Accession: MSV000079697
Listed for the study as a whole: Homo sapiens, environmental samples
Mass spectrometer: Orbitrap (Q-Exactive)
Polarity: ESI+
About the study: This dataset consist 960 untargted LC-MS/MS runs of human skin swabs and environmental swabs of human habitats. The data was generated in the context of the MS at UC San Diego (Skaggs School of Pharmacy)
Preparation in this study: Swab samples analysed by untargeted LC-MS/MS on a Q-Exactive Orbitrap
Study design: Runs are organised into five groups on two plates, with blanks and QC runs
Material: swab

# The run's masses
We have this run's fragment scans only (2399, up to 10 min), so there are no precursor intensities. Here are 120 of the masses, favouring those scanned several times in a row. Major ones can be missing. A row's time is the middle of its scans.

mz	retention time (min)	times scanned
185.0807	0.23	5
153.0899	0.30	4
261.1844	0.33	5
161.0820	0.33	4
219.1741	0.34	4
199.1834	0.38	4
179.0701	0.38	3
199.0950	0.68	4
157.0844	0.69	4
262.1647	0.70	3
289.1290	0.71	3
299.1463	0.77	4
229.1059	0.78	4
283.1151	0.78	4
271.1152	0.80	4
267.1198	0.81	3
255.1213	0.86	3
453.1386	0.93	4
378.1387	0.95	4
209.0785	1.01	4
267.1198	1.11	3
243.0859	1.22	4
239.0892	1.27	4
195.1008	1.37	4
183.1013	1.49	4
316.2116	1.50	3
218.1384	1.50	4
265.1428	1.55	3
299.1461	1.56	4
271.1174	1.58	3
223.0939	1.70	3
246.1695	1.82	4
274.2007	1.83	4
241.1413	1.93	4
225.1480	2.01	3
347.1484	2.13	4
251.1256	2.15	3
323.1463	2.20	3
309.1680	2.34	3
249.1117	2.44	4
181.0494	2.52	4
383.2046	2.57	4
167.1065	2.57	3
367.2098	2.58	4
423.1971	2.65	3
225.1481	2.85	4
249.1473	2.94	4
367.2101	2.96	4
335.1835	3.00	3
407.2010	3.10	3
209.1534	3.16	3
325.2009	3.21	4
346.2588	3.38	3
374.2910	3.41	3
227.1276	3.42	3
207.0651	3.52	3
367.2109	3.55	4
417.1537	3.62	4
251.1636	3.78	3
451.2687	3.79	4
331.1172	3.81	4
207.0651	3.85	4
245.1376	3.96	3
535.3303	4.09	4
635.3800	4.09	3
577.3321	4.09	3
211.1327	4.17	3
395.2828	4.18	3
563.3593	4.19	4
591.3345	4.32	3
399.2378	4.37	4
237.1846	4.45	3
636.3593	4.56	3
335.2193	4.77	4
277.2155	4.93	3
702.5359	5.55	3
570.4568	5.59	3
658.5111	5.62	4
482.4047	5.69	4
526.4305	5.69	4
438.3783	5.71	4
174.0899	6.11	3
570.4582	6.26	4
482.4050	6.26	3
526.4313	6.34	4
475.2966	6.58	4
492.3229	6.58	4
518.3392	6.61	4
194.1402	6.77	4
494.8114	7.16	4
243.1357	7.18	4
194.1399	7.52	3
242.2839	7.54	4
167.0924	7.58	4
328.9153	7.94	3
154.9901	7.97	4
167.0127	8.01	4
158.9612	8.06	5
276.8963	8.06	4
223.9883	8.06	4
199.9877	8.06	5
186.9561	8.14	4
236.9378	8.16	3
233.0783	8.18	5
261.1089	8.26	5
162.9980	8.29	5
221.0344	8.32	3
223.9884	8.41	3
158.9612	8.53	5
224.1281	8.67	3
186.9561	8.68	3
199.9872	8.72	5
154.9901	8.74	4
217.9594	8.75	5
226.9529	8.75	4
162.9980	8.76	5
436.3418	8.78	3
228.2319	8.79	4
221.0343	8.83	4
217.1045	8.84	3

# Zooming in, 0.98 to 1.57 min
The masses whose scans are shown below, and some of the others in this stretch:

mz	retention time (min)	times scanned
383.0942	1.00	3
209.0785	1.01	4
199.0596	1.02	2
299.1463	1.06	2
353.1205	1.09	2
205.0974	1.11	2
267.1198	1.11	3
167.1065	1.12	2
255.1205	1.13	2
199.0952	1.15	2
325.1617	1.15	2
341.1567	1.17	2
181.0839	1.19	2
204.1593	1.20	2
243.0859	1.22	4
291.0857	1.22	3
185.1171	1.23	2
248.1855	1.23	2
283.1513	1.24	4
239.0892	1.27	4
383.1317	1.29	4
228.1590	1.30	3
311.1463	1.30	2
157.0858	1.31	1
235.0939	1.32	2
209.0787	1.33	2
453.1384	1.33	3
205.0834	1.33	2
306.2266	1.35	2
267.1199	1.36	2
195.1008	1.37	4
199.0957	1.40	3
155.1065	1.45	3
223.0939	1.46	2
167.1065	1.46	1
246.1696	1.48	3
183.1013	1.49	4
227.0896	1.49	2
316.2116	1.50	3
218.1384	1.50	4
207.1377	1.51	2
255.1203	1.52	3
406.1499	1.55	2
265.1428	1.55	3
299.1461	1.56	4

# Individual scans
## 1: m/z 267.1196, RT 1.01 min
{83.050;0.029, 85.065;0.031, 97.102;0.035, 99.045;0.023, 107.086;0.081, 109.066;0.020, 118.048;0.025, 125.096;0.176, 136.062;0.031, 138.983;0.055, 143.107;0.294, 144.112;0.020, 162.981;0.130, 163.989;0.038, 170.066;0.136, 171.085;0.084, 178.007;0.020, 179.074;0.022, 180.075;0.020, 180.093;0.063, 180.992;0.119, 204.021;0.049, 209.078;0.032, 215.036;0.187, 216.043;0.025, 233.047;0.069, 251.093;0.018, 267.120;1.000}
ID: Best ion formula, uncertain: C12H20NaO5+. This scan alone may not settle the call.

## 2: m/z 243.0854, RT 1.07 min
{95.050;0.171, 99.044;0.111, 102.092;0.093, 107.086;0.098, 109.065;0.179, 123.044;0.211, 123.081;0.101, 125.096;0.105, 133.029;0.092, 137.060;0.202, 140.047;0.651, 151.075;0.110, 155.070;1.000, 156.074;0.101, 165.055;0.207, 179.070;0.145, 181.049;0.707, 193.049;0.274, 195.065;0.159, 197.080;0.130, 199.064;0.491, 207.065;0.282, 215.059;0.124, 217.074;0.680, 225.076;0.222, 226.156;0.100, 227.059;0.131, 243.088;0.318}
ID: [M+H]+ of C11H14O6; best candidate, uncertain: 2,3-dihydroxy-1-(4-hydroxy-3,5-dimethoxyphenyl)propan-1-one, COc1cc(C(=O)C(O)CO)cc(OC)c1O.
Structure candidates for C11H14O6 [M+H]+, most likely first: 2,3-dihydroxy-1-(4-hydroxy-3,5-dimethoxyphenyl)propan-1-one, COc1cc(C(=O)C(O)CO)cc(OC)c1O, p=0.57 | methyl 2-hydroxy-2-(4-hydroxy-3,5-dimethoxyphenyl)acetate, COC(=O)C(O)c1cc(OC)c(O)c(OC)c1, p=0.04 | syringylglycerol, COc1cc(C(=O)OCCO)cc(OC)c1O, p=0.03 | none of these, p=0.36
Peak formulas, by exact mass: 95.050 C6H7O+ loss of C5H8O5 | 99.044 C5H7O2+ loss of C6H8O4 | 107.086 C8H11+ loss of C3H4O6 | 109.065 C7H9O+ loss of C4H6O5 | 123.044 C7H7O2+ loss of C4H8O4 | 133.029 C8H5O2+ | 137.060 C8H9O2+ loss of C3H6O4 | 140.047 C7H8O3+• | 151.075 C9H11O2+ loss of C2H4O4 | 155.070 C8H11O3+ loss of C3H4O3 | 165.055 C9H9O3+ loss of C2H6O3 | 179.070 C10H11O3+ loss of CH2O2 + H2O | 181.049 C9H9O4+ loss of C2H6O2 | 193.049 C10H9O4+ | 195.065 C10H11O4+ loss of CH4O2 | 197.080 C10H13O4+ loss of CH2O2 | 207.065 C11H11O4+ loss of 2 H2O | 225.076 C11H13O5+ loss of H2O | 243.088 precursor

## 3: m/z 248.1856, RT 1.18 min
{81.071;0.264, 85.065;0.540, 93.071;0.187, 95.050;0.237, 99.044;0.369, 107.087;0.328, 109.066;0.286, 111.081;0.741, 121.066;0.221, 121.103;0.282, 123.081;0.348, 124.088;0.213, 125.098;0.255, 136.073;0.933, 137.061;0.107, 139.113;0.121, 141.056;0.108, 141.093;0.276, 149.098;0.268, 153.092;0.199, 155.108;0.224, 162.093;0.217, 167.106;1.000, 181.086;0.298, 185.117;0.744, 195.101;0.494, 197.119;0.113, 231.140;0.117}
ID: Best ion formula, uncertain: C12H26NO4+.
Peak formulas, by exact mass: 85.065 C5H9O+ loss of C7H17NO3 | 99.044 C5H7O2+ | 111.081 C7H11O+ | 139.113 C9H15O+ | 167.106 C10H15O2+ | 185.117 C10H17O3+

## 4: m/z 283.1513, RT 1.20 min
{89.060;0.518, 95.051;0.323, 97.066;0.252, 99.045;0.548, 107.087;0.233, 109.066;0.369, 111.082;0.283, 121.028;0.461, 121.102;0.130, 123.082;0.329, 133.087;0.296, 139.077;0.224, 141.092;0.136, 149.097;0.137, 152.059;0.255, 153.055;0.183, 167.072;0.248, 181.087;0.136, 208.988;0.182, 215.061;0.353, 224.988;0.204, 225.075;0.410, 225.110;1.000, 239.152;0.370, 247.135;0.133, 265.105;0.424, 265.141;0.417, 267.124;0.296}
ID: Precursor loses H2O to 265.141. Low-mass fragments fit 89.060 C4H9O2+. Often a marker: 89.060 (polyethylene glycol unit); isomers are possible.

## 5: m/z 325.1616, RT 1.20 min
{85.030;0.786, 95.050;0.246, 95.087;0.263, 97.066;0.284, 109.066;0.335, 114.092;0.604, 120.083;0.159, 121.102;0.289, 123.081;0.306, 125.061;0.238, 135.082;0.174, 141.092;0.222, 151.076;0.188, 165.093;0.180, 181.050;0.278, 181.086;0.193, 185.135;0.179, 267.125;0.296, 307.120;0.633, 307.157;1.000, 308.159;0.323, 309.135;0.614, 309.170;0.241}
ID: Low-mass fragments fit 114.092 C6H12NO+.

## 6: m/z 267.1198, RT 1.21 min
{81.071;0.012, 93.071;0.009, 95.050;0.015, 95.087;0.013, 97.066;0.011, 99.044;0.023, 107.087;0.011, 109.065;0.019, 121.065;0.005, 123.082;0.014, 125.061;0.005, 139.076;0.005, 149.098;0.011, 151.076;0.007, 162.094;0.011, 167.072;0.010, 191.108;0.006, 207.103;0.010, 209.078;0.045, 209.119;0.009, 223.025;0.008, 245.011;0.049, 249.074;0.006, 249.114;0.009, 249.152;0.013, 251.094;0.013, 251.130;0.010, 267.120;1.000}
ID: Best ion formula, uncertain: C12H20NaO5+.

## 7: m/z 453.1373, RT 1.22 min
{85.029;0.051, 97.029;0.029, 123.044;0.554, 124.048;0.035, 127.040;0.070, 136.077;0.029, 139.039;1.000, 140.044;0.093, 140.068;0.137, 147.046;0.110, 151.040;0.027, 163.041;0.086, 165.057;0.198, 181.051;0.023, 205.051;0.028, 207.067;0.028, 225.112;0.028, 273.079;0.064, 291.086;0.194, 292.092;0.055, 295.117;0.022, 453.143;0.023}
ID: Best ion formula, uncertain: C21H25O11+. This scan alone may not settle the call.
Peak formulas, by exact mass: 123.044 C7H7O2+ | 139.039 C7H7O3+ | 291.086 C15H15O6+ loss of C6H10O5 | 453.143 precursor

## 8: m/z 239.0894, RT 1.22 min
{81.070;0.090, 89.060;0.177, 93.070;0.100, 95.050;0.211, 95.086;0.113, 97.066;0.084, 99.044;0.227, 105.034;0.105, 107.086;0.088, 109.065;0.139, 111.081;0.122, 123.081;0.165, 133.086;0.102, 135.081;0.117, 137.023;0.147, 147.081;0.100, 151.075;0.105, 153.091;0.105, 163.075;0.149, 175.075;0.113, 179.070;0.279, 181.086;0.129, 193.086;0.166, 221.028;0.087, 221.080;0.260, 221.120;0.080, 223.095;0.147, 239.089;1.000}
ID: Precursor loses H2O to 221.080. Low-mass fragments fit 111.081 C7H11O+, 109.065 C7H9O+, 107.086 C8H11+, 99.044 C5H7O2+, 95.086 C7H11+, 95.050 C6H7O+, 93.070 C7H9+, 89.060 C4H9O2+, 81.070 C6H9+. Often a marker: 89.060 (polyethylene glycol unit); isomers are possible.

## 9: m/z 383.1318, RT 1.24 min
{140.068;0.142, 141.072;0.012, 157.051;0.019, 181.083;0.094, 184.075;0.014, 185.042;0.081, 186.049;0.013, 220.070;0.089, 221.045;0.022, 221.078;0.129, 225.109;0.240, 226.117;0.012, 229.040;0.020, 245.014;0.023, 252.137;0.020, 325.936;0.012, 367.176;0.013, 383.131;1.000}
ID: Best ion formula, uncertain: C16H24NaO9+.
Peak formulas, by exact mass: 181.083 C8H14NaO3+ | 185.042 C6H10NaO5+ loss of C10H14O4 | 220.070 C10H13NaO4+• | 221.078 C10H14NaO4+ loss of C6H10O5 | 225.109 C10H18NaO4+ loss of C6H6O5 | 383.131 precursor

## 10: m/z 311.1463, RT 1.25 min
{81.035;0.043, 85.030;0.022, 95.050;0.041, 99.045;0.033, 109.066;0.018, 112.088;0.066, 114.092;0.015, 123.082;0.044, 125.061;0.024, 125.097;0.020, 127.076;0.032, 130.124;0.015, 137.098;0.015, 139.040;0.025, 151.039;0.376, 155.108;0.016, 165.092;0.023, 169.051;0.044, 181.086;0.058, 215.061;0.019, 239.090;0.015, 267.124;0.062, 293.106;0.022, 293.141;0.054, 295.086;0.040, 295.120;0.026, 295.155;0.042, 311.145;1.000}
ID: Best ion formula, uncertain: C14H24NaO6+. This spectrum alone may not be enough to confirm it.
Peak formulas, by exact mass: 95.050 C6H7O+ | 99.045 C5H7O2+ | 109.066 C7H9O+ | 127.076 C7H11O2+ loss of C7H13NaO4 | 151.039 C8H7O3+ | 181.086 C10H13O3+ | 311.145 precursor

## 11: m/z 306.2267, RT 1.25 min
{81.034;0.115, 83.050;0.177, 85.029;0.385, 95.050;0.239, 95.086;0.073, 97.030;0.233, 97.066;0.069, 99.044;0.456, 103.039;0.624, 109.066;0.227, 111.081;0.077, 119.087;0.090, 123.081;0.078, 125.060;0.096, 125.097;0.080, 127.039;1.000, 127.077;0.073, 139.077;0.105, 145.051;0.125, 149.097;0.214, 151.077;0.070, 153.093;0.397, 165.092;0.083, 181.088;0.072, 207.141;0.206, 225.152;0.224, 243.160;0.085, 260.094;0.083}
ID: Best ion formula, uncertain: C15H32NO5+. This spectrum alone may not be enough to confirm it.
Peak formulas, by exact mass: 83.050 C5H7O+ | 85.029 C4H5O2+ | 99.044 C5H7O2+ | 103.039 C4H7O3+ | 125.060 C7H9O2+ | 127.039 C6H7O3+

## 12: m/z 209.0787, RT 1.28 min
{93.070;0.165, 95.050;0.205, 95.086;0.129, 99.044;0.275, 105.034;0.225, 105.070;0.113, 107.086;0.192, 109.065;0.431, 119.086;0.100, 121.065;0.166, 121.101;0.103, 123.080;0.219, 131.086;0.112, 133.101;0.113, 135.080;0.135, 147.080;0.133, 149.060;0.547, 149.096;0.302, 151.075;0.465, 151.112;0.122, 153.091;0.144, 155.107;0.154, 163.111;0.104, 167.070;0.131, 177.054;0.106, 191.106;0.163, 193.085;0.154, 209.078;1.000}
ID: Ion C9H14NaO4+, likely [M+Na]+ of C9H14O4; structure open. This scan alone may not settle the call.
Peak formulas, by exact mass: 93.070 C7H9+ loss of C2H5NaO4 | 95.050 C6H7O+ loss of C3H7NaO3 | 95.086 C7H11+ loss of C2H3NaO4 | 99.044 C5H7O2+ loss of C4H7NaO2 | 105.034 C7H5O+ | 105.070 C8H9+ | 107.086 C8H11+ loss of CH3NaO4 | 109.065 C7H9O+ loss of C2H5NaO3 | 121.065 C8H9O+ | 149.060 C9H9O2+ | 151.075 C9H11O2+ | 167.070 C9H11O3+ | 209.078 precursor

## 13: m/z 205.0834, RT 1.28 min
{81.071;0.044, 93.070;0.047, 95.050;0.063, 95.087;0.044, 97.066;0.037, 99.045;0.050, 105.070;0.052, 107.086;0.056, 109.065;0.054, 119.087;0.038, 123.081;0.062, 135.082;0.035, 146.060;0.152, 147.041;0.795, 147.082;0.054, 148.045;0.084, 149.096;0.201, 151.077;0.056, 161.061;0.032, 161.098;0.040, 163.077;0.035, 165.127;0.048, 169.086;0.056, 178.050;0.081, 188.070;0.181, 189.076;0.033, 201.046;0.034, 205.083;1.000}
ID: Best ion formula, uncertain: C10H14NaO3+.
Peak formulas, by exact mass: 93.070 C7H9+ loss of C3H5NaO3 | 95.050 C6H7O+ loss of C4H7NaO2 | 99.045 C5H7O2+ loss of C5H7NaO | 105.070 C8H9+ loss of C2H5NaO3 | 107.086 C8H11+ loss of C2H3NaO3 | 109.065 C7H9O+ loss of C3H5NaO2 | 147.041 C7H8NaO2+ loss of C3H6O | 169.086 C9H13O3+ loss of CHNa | 205.083 precursor

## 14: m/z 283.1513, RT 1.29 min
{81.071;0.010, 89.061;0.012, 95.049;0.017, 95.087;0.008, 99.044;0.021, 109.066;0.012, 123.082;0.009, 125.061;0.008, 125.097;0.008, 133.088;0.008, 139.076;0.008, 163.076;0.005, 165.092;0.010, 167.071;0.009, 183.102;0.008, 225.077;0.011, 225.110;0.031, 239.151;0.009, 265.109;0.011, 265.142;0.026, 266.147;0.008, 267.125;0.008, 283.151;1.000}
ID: Best ion formula, uncertain: C13H24NaO5+.

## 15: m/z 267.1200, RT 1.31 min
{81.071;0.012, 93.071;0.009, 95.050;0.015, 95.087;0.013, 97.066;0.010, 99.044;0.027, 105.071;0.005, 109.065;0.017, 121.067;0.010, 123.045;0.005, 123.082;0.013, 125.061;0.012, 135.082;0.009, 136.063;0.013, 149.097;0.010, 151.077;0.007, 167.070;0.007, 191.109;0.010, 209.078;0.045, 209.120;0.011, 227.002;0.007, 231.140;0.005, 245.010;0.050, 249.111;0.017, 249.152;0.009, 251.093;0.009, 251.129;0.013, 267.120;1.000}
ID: Best ion formula, uncertain: C12H20NaO5+.

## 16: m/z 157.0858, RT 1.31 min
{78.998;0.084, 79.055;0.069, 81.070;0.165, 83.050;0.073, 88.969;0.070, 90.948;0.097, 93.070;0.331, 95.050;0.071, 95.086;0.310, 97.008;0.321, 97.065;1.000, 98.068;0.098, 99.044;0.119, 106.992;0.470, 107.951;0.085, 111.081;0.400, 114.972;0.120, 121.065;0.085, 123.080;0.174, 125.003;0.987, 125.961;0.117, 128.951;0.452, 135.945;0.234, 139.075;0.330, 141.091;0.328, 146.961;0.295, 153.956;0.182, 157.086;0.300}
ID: Ion C8H13O3+, likely [M+H]+ of C8H12O3; structure open.

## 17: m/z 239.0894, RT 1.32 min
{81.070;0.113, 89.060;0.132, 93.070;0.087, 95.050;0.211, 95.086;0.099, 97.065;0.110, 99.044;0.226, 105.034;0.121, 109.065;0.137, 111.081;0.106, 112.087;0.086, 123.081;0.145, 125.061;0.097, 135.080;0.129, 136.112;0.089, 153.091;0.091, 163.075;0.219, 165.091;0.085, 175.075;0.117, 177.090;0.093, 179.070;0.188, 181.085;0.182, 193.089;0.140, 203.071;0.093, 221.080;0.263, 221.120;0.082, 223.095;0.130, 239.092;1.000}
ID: Best ion formula, uncertain: C12H15O5+.
Peak formulas, by exact mass: 81.070 C6H9+ loss of C6H6O5 | 89.060 C4H9O2+ loss of C8H6O3 | 93.070 C7H9+ loss of C5H6O5 | 95.050 C6H7O+ loss of C6H8O4 | 95.086 C7H11+ loss of C5H4O5 | 97.065 C6H9O+ loss of C6H6O4 | 99.044 C5H7O2+ loss of C7H8O3 | 105.034 C7H5O+ loss of C5H10O4 | 109.065 C7H9O+ loss of C5H6O4 | 111.081 C7H11O+ loss of C5H4O4 | 163.075 C10H11O2+ loss of C2H4O3 | 165.091 C10H13O2+ loss of C2H2O3 | 175.075 C11H11O2+ loss of CH2O2 + H2O | 177.090 C11H13O2+ loss of CH2O3 | 179.070 C10H11O3+ loss of C2H4O2 | 181.085 C10H13O3+ loss of C2H2O2 | 203.071 C12H11O3+ loss of 2 H2O | 221.080 C12H13O4+ loss of H2O | 239.092 precursor

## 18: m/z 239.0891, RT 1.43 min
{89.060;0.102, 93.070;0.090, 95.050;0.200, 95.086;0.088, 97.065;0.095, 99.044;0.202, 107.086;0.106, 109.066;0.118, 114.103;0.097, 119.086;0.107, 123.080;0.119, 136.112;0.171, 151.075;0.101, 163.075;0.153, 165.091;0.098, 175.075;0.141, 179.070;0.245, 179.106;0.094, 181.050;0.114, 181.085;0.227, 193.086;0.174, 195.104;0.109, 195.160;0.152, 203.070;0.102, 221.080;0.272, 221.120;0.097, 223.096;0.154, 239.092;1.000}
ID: Best ion formula, uncertain: C12H15O5+.
Peak formulas, by exact mass: 89.060 C4H9O2+ loss of C8H6O3 | 93.070 C7H9+ loss of C5H6O5 | 95.050 C6H7O+ loss of C6H8O4 | 95.086 C7H11+ loss of C5H4O5 | 97.065 C6H9O+ loss of C6H6O4 | 99.044 C5H7O2+ loss of C7H8O3 | 107.086 C8H11+ loss of C4H4O5 | 119.086 C9H11+ loss of C3H4O5 | 151.075 C9H11O2+ loss of C3H4O3 | 163.075 C10H11O2+ loss of C2H4O3 | 165.091 C10H13O2+ loss of C2H2O3 | 175.075 C11H11O2+ loss of CH2O2 + H2O | 179.070 C10H11O3+ loss of C2H4O2 | 181.050 C9H9O4+ loss of C3H6O | 181.085 C10H13O3+ loss of C2H2O2 | 193.086 C11H13O3+ loss of CH2O2 | 203.070 C12H11O3+ loss of 2 H2O | 221.080 C12H13O4+ loss of H2O | 239.092 precursor

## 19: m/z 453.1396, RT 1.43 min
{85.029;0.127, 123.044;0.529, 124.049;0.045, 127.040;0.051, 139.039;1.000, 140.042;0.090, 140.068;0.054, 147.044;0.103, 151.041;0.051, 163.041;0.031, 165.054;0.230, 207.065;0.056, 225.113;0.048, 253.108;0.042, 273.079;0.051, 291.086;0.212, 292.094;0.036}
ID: Tentatively Catechin 7-O-glucopyranoside, OCC1OC(Oc2cc(O)c3c(c2)OC(c2ccc(O)c(O)c2)C(O)C3)C(O)C(O)C1O or a related isomer (C21H24O11, [M+H]+). Class: Flavonoids.
Peak formulas, by exact mass: 85.029 C4H5O2+ | 123.044 C7H7O2+ | 139.039 C7H7O3+ | 147.044 C9H7O2+ | 165.054 C9H9O3+ | 207.065 C11H11O4+ | 225.113 C12H17O4+ | 253.108 C13H17O5+ | 291.086 C15H15O6+ loss of C6H10O5

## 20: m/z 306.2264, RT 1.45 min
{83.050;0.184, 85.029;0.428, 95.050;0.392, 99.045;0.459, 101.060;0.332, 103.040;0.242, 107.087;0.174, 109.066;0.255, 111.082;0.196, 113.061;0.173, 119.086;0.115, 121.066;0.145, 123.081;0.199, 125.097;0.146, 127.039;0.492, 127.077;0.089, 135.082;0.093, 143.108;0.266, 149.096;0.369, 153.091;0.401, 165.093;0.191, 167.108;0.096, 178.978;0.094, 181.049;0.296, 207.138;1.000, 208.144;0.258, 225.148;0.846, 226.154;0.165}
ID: Best ion formula, uncertain: C15H32NO5+. This spectrum alone may not be enough to confirm it.
Peak formulas, by exact mass: 85.029 C4H5O2+ | 95.050 C6H7O+ | 99.045 C5H7O2+ | 101.060 C5H9O2+ | 119.086 C9H11+ | 127.039 C6H7O3+ | 207.138 C13H19O2+ | 225.148 C13H21O3+

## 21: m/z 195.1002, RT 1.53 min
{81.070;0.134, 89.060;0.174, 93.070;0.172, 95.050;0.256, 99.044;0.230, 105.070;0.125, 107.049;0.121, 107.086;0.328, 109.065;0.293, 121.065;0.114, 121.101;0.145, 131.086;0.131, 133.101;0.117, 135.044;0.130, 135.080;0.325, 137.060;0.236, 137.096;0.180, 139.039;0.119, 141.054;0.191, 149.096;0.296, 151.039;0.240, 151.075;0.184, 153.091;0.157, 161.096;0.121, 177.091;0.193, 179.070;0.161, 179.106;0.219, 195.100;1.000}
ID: Precursor loses H2O to 177.091, C4H8 to 139.039. Low-mass fragments fit 141.054 C7H9O3+, 139.039 C7H7O3+, 137.096 C9H13O+, 131.086 C10H11+, 121.065 C8H9O+, 109.065 C7H9O+, 107.086 C8H11+, 107.049 C7H7O+, 105.070 C8H9+, 99.044 C5H7O2+, 95.050 C6H7O+, 93.070 C7H9+, 89.060 C4H9O2+, 81.070 C6H9+. Often a marker: 89.060 (polyethylene glycol unit); isomers are possible.

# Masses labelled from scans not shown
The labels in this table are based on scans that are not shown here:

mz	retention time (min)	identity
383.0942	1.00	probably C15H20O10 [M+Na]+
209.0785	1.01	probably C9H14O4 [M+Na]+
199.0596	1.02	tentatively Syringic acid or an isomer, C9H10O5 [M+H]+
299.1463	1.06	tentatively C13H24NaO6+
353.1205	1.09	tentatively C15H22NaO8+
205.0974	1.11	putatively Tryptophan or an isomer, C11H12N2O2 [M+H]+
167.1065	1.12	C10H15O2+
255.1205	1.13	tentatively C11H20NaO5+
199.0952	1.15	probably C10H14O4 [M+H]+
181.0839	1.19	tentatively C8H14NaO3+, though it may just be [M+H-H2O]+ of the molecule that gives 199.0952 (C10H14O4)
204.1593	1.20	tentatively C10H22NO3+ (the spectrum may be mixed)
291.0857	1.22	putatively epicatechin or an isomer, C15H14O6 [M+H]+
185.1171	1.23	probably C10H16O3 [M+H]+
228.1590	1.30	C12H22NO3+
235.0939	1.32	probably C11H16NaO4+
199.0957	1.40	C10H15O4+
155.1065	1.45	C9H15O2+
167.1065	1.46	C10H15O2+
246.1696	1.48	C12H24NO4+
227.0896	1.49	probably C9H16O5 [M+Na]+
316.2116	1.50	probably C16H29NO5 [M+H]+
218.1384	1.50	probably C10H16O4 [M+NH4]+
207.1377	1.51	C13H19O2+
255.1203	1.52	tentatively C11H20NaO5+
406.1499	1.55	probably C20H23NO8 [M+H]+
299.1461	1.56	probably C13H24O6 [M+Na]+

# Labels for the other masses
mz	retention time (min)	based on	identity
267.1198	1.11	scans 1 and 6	tentatively C12H20NaO5+
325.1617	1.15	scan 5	unassigned
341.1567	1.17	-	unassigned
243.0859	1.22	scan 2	tentatively 2,3-dihydroxy-1-(4-hydroxy-3,5-dimethoxyphenyl)propan-1-one, C11H14O6 [M+H]+
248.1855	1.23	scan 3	tentatively C12H26NO4+
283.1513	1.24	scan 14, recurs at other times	tentatively C13H24NaO5+ (perhaps background, or a peak's tail)
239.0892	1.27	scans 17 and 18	tentatively C12H15O5+
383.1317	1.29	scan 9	tentatively C16H24NaO9+
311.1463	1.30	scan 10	tentatively C14H24NaO6+
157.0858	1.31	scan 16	probably C8H12O3 [M+H]+
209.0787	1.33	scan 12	probably C9H14O4 [M+Na]+
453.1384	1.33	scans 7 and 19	tentatively Catechin 7-O-glucopyranoside or an isomer, C21H24O11 [M+H]+
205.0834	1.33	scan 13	tentatively C10H14NaO3+
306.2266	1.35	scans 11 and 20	tentatively C15H32NO5+
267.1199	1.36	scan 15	tentatively C12H20NaO5+
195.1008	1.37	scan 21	unassigned
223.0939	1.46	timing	probably [M+Na]+ of the molecule that gives 218.1384 (C10H16O4)
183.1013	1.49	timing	probably [M+H-H2O]+ of the molecule that gives 218.1384 (C10H16O4)
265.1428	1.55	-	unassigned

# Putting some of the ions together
- At 1.50 min, 3 masses probably come from one molecule, C10H16O4: 218.1384 [M+NH4]+, 223.0939 [M+Na]+ and 183.1013 [M+H-H2O]+.